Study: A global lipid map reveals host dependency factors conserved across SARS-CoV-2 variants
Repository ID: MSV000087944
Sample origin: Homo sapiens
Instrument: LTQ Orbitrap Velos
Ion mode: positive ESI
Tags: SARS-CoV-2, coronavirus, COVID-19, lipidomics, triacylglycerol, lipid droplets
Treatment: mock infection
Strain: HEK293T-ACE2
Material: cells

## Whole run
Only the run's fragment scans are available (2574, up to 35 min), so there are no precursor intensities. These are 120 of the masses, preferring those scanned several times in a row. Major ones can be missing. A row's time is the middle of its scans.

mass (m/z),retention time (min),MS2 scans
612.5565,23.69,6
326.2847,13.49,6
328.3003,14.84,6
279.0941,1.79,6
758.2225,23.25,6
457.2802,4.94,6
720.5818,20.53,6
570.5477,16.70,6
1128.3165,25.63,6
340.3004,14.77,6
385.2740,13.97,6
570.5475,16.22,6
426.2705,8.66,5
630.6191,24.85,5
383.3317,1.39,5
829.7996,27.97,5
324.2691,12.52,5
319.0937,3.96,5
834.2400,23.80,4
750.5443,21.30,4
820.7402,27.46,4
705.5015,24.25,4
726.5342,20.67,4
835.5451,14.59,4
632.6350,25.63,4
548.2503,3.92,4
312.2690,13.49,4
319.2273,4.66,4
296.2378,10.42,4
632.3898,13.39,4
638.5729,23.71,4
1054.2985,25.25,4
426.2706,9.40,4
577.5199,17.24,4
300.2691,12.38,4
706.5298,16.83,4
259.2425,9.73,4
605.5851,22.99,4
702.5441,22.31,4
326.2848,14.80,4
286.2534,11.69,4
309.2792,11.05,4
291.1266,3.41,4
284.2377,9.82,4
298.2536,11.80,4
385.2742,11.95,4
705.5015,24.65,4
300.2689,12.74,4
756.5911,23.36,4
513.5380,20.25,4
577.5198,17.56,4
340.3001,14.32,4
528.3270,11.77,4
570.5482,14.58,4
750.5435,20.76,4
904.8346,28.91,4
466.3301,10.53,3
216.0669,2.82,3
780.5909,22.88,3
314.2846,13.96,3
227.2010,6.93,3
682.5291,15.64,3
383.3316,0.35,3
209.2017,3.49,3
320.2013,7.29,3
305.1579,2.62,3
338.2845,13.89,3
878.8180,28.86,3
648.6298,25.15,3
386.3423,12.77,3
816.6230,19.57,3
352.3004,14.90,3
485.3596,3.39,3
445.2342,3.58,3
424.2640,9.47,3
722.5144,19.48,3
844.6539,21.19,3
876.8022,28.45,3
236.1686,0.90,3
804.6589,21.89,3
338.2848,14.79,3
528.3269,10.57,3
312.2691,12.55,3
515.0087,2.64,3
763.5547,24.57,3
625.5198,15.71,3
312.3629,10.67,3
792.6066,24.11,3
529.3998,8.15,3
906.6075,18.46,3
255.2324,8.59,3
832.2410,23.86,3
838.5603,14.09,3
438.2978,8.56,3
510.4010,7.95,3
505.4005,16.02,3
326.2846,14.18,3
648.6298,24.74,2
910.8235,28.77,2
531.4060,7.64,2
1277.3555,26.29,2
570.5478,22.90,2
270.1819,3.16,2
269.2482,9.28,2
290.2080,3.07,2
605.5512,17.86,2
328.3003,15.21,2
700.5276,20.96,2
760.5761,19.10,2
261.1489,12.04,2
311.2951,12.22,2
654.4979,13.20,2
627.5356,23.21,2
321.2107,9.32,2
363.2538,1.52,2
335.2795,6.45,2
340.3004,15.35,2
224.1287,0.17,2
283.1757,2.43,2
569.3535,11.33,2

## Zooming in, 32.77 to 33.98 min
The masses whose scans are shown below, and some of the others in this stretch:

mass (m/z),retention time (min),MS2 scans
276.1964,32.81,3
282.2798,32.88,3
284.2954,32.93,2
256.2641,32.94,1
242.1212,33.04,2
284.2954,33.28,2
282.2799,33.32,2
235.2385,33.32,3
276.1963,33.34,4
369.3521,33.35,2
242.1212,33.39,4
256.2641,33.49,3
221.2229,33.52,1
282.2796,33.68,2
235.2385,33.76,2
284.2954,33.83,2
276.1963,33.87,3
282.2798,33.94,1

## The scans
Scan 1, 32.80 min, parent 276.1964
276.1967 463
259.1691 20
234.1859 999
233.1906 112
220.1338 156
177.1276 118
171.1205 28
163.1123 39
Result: Composition C17H26NO2+; not identified further.
Peaks: 177.1276 C12H17O+ loss of C5H9NO; 220.1338 C13H18NO2+ loss of C4H8; 233.1906 C16H25O+ loss of HNCO; 234.1859 C15H24NO+ loss of C2H2O; 276.1967 C17H26NO2+ (precursor)

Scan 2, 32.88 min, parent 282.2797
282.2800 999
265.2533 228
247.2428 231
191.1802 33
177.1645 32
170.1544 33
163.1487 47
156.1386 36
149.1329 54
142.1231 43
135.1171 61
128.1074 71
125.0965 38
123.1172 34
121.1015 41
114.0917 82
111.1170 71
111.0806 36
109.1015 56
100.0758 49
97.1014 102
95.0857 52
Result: FA 18:1 amide, C18H35NO, [M+H]+ (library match).
Peaks: 95.0857 C7H11+; 97.1014 C7H13+; 100.0758 C5H10NO+; 109.1015 C8H13+; 111.0806 C7H11O+; 111.1170 C8H15+; 114.0917 C6H12NO+; 121.1015 C9H13+; 123.1172 C9H15+; 125.0965 C8H13O+; 128.1074 C7H14NO+; 135.1171 C10H15+; 142.1231 C8H16NO+; 149.1329 C11H17+; 156.1386 C9H18NO+; 170.1544 C10H20NO+; 247.2428 C18H31+ loss of H2O + NH3; 265.2533 C18H33O+ loss of NH3; 282.2800 C18H36NO+ (precursor)

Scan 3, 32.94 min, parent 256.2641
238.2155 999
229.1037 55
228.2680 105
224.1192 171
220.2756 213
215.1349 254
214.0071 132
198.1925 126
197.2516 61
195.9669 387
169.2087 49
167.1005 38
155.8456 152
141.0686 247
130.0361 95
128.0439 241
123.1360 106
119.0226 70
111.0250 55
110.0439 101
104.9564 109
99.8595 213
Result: Tentative composition C16H34NO+. A better scan would help confirm this. Much of the strong signal is not assigned to this ion.

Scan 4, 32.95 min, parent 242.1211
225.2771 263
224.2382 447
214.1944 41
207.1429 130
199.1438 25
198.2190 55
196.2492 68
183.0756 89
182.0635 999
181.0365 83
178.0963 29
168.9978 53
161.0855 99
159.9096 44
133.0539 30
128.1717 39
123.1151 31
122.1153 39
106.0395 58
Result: Tentative composition C12H20NO2S+. A better scan would help confirm this.
Peaks: 182.0635 C9H12NOS+ loss of C3H8O

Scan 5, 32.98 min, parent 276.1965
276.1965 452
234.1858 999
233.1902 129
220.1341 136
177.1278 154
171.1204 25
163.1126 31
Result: Composition C17H26NO2+; not identified further.
Peaks: 177.1278 C12H17O+ loss of C5H9NO; 220.1341 C13H18NO2+ loss of C4H8; 233.1902 C16H25O+ loss of HNCO; 234.1858 C15H24NO+ loss of C2H2O; 276.1965 C17H26NO2+ (precursor)

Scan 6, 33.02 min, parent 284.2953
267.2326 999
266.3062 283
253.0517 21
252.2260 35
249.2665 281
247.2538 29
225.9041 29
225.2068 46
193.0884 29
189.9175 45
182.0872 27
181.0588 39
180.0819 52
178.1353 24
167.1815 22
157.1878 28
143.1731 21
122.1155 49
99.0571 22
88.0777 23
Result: Tentative composition C18H38NO+. Much of the strong signal is not assigned to this ion.

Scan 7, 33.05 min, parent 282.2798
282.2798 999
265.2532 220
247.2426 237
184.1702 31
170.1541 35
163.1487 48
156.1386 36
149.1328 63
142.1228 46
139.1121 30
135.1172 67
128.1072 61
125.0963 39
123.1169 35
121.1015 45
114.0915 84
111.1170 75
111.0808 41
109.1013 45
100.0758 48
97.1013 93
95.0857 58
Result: [M+H]+ of FA 18:1 amide, C18H35NO; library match, given at the level the spectrum supports.
Peaks: 95.0857 C7H11+; 97.1013 C7H13+; 100.0758 C5H10NO+; 109.1013 C8H13+; 111.0808 C7H11O+; 111.1170 C8H15+; 114.0915 C6H12NO+; 121.1015 C9H13+; 123.1169 C9H15+; 125.0963 C8H13O+; 128.1072 C7H14NO+; 135.1172 C10H15+; 139.1121 C9H15O+; 142.1228 C8H16NO+; 149.1328 C11H17+; 156.1386 C9H18NO+; 170.1541 C10H20NO+; 184.1702 C11H22NO+ loss of C7H14; 247.2426 C18H31+ loss of H2O + NH3; 265.2532 C18H33O+ loss of NH3; 282.2798 C18H36NO+ (precursor)

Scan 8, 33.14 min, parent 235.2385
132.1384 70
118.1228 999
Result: Composition C12H31N2O2+; not identified further.
Peaks: 118.1228 C6H16NO+; 132.1384 C7H18NO+

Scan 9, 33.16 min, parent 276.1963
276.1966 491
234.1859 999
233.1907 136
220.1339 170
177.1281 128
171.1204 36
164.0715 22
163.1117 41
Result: Composition C17H26NO2+; not identified further.
Peaks: 163.1117 C11H15O+; 177.1281 C12H17O+ loss of C5H9NO; 220.1339 C13H18NO2+ loss of C4H8; 233.1907 C16H25O+ loss of HNCO; 234.1859 C15H24NO+ loss of C2H2O; 276.1966 C17H26NO2+ (precursor)

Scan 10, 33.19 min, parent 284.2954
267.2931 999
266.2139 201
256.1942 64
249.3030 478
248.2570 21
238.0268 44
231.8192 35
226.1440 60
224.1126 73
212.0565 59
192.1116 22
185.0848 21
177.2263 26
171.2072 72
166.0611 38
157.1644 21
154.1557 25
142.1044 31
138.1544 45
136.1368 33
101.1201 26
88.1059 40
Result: Composition C18H38NO+; not identified further.

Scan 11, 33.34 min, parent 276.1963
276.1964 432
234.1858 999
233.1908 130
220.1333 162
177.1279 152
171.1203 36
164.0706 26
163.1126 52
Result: Composition C17H26NO2+; not identified further.
Peaks: 163.1126 C11H15O+; 177.1279 C12H17O+ loss of C5H9NO; 220.1333 C13H18NO2+ loss of C4H8; 233.1908 C16H25O+ loss of HNCO; 234.1858 C15H24NO+ loss of C2H2O; 276.1964 C17H26NO2+ (precursor)

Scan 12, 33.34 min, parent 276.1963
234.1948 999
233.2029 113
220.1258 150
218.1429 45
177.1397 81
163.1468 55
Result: Composition C17H26NO2+; not identified further. A better scan would help confirm this. Much of the strong signal is not assigned to this ion.

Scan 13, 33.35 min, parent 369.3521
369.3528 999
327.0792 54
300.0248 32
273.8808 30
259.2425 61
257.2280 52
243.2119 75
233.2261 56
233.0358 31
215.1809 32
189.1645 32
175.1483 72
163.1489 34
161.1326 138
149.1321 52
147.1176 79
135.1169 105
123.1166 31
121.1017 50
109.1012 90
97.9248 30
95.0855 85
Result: Composition C27H45+; not identified further.
Chance of each structure: Cholesterol, CC(C)CCCC(C)C1CCC2C3CC=C4CC(O)CCC4(C)C3CCC12C as [M+H-H2O]+ (0.20); 5beta-cholestane-3alpha,7alpha-diol, CC(C)CCCC(C)C1CCC2C3C(O)CC4CC(O)CCC4(C)C3CCC12C as [M+H-2H2O]+ (0.05); 9,10-seco-5,7,10(19)-cholestatriene, C=C1CCCCC1=CC=C1CCCC2(C)C1CCC2C(C)CCCC(C)C as [M+H]+ (0.04); 5-beta-cholestan-3-beta,6-beta-diol, CC(C)CCCC(C)C1CCC2C3CC(O)C4CC(O)CCC4(C)C3CCC12C as [M+H-2H2O]+ (0.04); CC(C)CCCC(C)C1CCC2C3CCC4CC(O)CC(O)C4(C)C3CCC12C as [M+H-2H2O]+ (0.04); not listed (0.63)
Peaks: 95.0855 C7H11+; 109.1012 C8H13+; 121.1017 C9H13+; 123.1166 C9H15+; 135.1169 C10H15+; 147.1176 C11H15+; 149.1321 C11H17+; 161.1326 C12H17+; 163.1489 C12H19+; 175.1483 C13H19+; 189.1645 C14H21+; 215.1809 C16H23+; 233.2261 C17H29+; 243.2119 C18H27+; 259.2425 C19H31+; 369.3528 C27H45+ (precursor)

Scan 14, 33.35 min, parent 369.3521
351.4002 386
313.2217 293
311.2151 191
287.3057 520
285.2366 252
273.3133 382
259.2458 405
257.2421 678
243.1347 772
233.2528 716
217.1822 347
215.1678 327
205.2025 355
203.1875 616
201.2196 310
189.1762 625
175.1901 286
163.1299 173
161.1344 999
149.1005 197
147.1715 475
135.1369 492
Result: Composition C27H45+; not identified further. A better scan would help confirm this. Much of the strong signal is not assigned to this ion.

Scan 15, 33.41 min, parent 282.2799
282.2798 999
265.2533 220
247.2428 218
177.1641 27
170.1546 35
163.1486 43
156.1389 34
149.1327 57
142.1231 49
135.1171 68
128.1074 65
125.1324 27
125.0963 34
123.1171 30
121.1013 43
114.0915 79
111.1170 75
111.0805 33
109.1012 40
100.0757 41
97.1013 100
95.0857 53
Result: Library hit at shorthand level: FA 18:1 amide | C18H35NO | [M+H]+. The chain is known only by its carbons and double bonds.
Peaks: 95.0857 C7H11+; 97.1013 C7H13+; 100.0757 C5H10NO+; 109.1012 C8H13+; 111.0805 C7H11O+; 111.1170 C8H15+; 114.0915 C6H12NO+; 121.1013 C9H13+; 123.1171 C9H15+; 125.0963 C8H13O+; 125.1324 C9H17+; 128.1074 C7H14NO+; 135.1171 C10H15+; 142.1231 C8H16NO+; 149.1327 C11H17+; 156.1389 C9H18NO+; 170.1546 C10H20NO+; 247.2428 C18H31+ loss of H2O + NH3; 265.2533 C18H33O+ loss of NH3; 282.2798 C18H36NO+ (precursor)

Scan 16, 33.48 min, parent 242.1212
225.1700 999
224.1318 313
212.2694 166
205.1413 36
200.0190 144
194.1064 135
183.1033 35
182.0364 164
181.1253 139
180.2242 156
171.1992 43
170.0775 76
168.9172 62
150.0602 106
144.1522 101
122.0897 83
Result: Tentative composition C12H20NO2S+. A better scan would help confirm this. Much of the strong signal is not assigned to this ion.

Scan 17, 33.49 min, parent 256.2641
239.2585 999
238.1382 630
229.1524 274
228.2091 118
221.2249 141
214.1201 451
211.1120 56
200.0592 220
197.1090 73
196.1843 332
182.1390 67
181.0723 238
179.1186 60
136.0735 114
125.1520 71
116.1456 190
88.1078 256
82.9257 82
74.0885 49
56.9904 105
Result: Tentative composition C16H34NO+. A better scan would help confirm this. Much of the strong signal is not assigned to this ion.

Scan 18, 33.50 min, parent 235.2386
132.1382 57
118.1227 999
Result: Tentative composition C12H31N2O2+. A better scan would help confirm this.
Peaks: 118.1227 C6H16NO+; 132.1382 C7H18NO+

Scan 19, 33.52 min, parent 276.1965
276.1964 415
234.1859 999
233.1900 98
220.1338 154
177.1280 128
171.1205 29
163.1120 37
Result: Composition C17H26NO2+; not identified further.
Peaks: 177.1280 C12H17O+ loss of C5H9NO; 220.1338 C13H18NO2+ loss of C4H8; 233.1900 C16H25O+ loss of HNCO; 234.1859 C15H24NO+ loss of C2H2O; 276.1964 C17H26NO2+ (precursor)

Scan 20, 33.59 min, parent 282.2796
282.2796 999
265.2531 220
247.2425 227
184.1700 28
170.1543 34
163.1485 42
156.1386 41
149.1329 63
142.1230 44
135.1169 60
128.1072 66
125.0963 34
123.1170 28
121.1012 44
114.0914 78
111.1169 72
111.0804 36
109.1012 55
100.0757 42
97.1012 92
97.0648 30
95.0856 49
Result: Lipid FA 18:1 amide (C18H35NO, [M+H]+), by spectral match.
Peaks: 95.0856 C7H11+; 97.0648 C6H9O+; 97.1012 C7H13+; 100.0757 C5H10NO+; 109.1012 C8H13+; 111.0804 C7H11O+; 111.1169 C8H15+; 114.0914 C6H12NO+; 121.1012 C9H13+; 123.1170 C9H15+; 125.0963 C8H13O+; 128.1072 C7H14NO+; 135.1169 C10H15+; 142.1230 C8H16NO+; 149.1329 C11H17+; 156.1386 C9H18NO+; 170.1543 C10H20NO+; 184.1700 C11H22NO+ loss of C7H14; 247.2425 C18H31+ loss of H2O + NH3; 265.2531 C18H33O+ loss of NH3; 282.2796 C18H36NO+ (precursor)

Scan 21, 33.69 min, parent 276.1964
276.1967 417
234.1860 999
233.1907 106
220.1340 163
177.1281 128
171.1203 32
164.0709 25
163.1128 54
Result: Composition C17H26NO2+; not identified further.
Peaks: 163.1128 C11H15O+; 177.1281 C12H17O+ loss of C5H9NO; 220.1340 C13H18NO2+ loss of C4H8; 233.1907 C16H25O+ loss of HNCO; 234.1860 C15H24NO+ loss of C2H2O; 276.1967 C17H26NO2+ (precursor)

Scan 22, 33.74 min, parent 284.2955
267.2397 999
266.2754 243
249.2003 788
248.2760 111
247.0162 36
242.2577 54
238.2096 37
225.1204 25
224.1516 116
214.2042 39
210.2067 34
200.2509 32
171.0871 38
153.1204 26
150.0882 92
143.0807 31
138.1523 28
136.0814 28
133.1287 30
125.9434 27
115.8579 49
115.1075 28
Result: Tentative composition C18H38NO+. Much of the strong signal is not assigned to this ion.

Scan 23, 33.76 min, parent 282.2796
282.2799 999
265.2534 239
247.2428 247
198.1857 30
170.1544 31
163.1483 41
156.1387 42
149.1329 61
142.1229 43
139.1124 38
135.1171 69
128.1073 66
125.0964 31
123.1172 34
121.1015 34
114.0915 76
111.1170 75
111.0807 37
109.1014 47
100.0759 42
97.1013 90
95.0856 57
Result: Lipid FA 18:1 amide (C18H35NO, [M+H]+), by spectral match.
Peaks: 95.0856 C7H11+; 97.1013 C7H13+; 100.0759 C5H10NO+; 109.1014 C8H13+; 111.0807 C7H11O+; 111.1170 C8H15+; 114.0915 C6H12NO+; 121.1015 C9H13+; 123.1172 C9H15+; 125.0964 C8H13O+; 128.1073 C7H14NO+; 135.1171 C10H15+; 139.1124 C9H15O+; 142.1229 C8H16NO+; 149.1329 C11H17+; 156.1387 C9H18NO+; 170.1544 C10H20NO+; 198.1857 C12H24NO+ loss of C6H12; 247.2428 C18H31+ loss of H2O + NH3; 265.2534 C18H33O+ loss of NH3; 282.2799 C18H36NO+ (precursor)

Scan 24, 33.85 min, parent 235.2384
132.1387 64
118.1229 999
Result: Tentative composition C12H31N2O2+.
Peaks: 118.1229 C6H16NO+; 132.1387 C7H18NO+

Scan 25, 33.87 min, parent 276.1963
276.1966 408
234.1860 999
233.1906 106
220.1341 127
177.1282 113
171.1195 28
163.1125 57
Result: Composition C17H26NO2+; not identified further.
Peaks: 163.1125 C11H15O+; 177.1282 C12H17O+ loss of C5H9NO; 220.1341 C13H18NO2+ loss of C4H8; 233.1906 C16H25O+ loss of HNCO; 234.1860 C15H24NO+ loss of C2H2O; 276.1966 C17H26NO2+ (precursor)

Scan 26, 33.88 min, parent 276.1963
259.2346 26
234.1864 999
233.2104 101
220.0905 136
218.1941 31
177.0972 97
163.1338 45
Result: Composition C17H26NO2+; not identified further.
Peaks: 234.1864 C15H24NO+ loss of C2H2O

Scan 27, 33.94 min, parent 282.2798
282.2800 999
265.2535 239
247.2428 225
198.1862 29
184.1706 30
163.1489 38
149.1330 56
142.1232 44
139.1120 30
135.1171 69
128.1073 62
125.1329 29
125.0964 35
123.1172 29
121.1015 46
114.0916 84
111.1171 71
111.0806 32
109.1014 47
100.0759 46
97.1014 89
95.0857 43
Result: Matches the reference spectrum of FA 18:1 amide: C18H35NO, ion [M+H]+.
Peaks: 95.0857 C7H11+; 97.1014 C7H13+; 100.0759 C5H10NO+; 109.1014 C8H13+; 111.0806 C7H11O+; 111.1171 C8H15+; 114.0916 C6H12NO+; 121.1015 C9H13+; 123.1172 C9H15+; 125.0964 C8H13O+; 125.1329 C9H17+; 128.1073 C7H14NO+; 135.1171 C10H15+; 139.1120 C9H15O+; 142.1232 C8H16NO+; 149.1330 C11H17+; 184.1706 C11H22NO+ loss of C7H14; 198.1862 C12H24NO+ loss of C6H12; 247.2428 C18H31+ loss of H2O + NH3; 265.2535 C18H33O+ loss of NH3; 282.2800 C18H36NO+ (precursor)

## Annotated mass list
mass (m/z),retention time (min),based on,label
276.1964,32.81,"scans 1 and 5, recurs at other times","C17H26NO2+ (perhaps background, or a peak's tail)"
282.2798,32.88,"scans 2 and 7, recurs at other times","putatively FA 18:1 amide, C18H35NO [M+H]+, usually a lab contaminant (perhaps background, or a peak's tail)"
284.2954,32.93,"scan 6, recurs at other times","tentatively C18H38NO+ (the spectrum may be mixed) (perhaps background, or a peak's tail)"
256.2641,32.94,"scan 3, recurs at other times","tentatively C16H34NO+ (the spectrum may be mixed) (perhaps background, or a peak's tail)"
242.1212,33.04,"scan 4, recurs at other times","tentatively C12H20NO2S+ (perhaps background, or a peak's tail)"
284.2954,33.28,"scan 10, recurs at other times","C18H38NO+ (perhaps background, or a peak's tail)"
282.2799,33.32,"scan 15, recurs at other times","putatively FA 18:1 amide, C18H35NO [M+H]+, usually a lab contaminant (perhaps background, or a peak's tail)"
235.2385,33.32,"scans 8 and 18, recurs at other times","C12H31N2O2+ (perhaps background, or a peak's tail)"
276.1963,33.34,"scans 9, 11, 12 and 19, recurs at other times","C17H26NO2+ (perhaps background, or a peak's tail)"
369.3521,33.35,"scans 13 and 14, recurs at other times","C27H45+ (perhaps background, or a peak's tail)"
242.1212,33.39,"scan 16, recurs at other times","tentatively C12H20NO2S+ (the spectrum may be mixed) (perhaps background, or a peak's tail)"
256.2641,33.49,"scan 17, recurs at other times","tentatively C16H34NO+ (the spectrum may be mixed) (perhaps background, or a peak's tail)"
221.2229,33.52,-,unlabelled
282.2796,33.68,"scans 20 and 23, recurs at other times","putatively FA 18:1 amide, C18H35NO [M+H]+, usually a lab contaminant (perhaps background, or a peak's tail)"
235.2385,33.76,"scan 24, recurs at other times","tentatively C12H31N2O2+ (perhaps background, or a peak's tail)"
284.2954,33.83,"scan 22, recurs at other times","tentatively C18H38NO+ (the spectrum may be mixed) (perhaps background, or a peak's tail)"
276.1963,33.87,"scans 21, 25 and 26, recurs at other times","C17H26NO2+ (perhaps background, or a peak's tail)"
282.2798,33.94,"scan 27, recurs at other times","putatively FA 18:1 amide, C18H35NO [M+H]+, usually a lab contaminant (perhaps background, or a peak's tail)"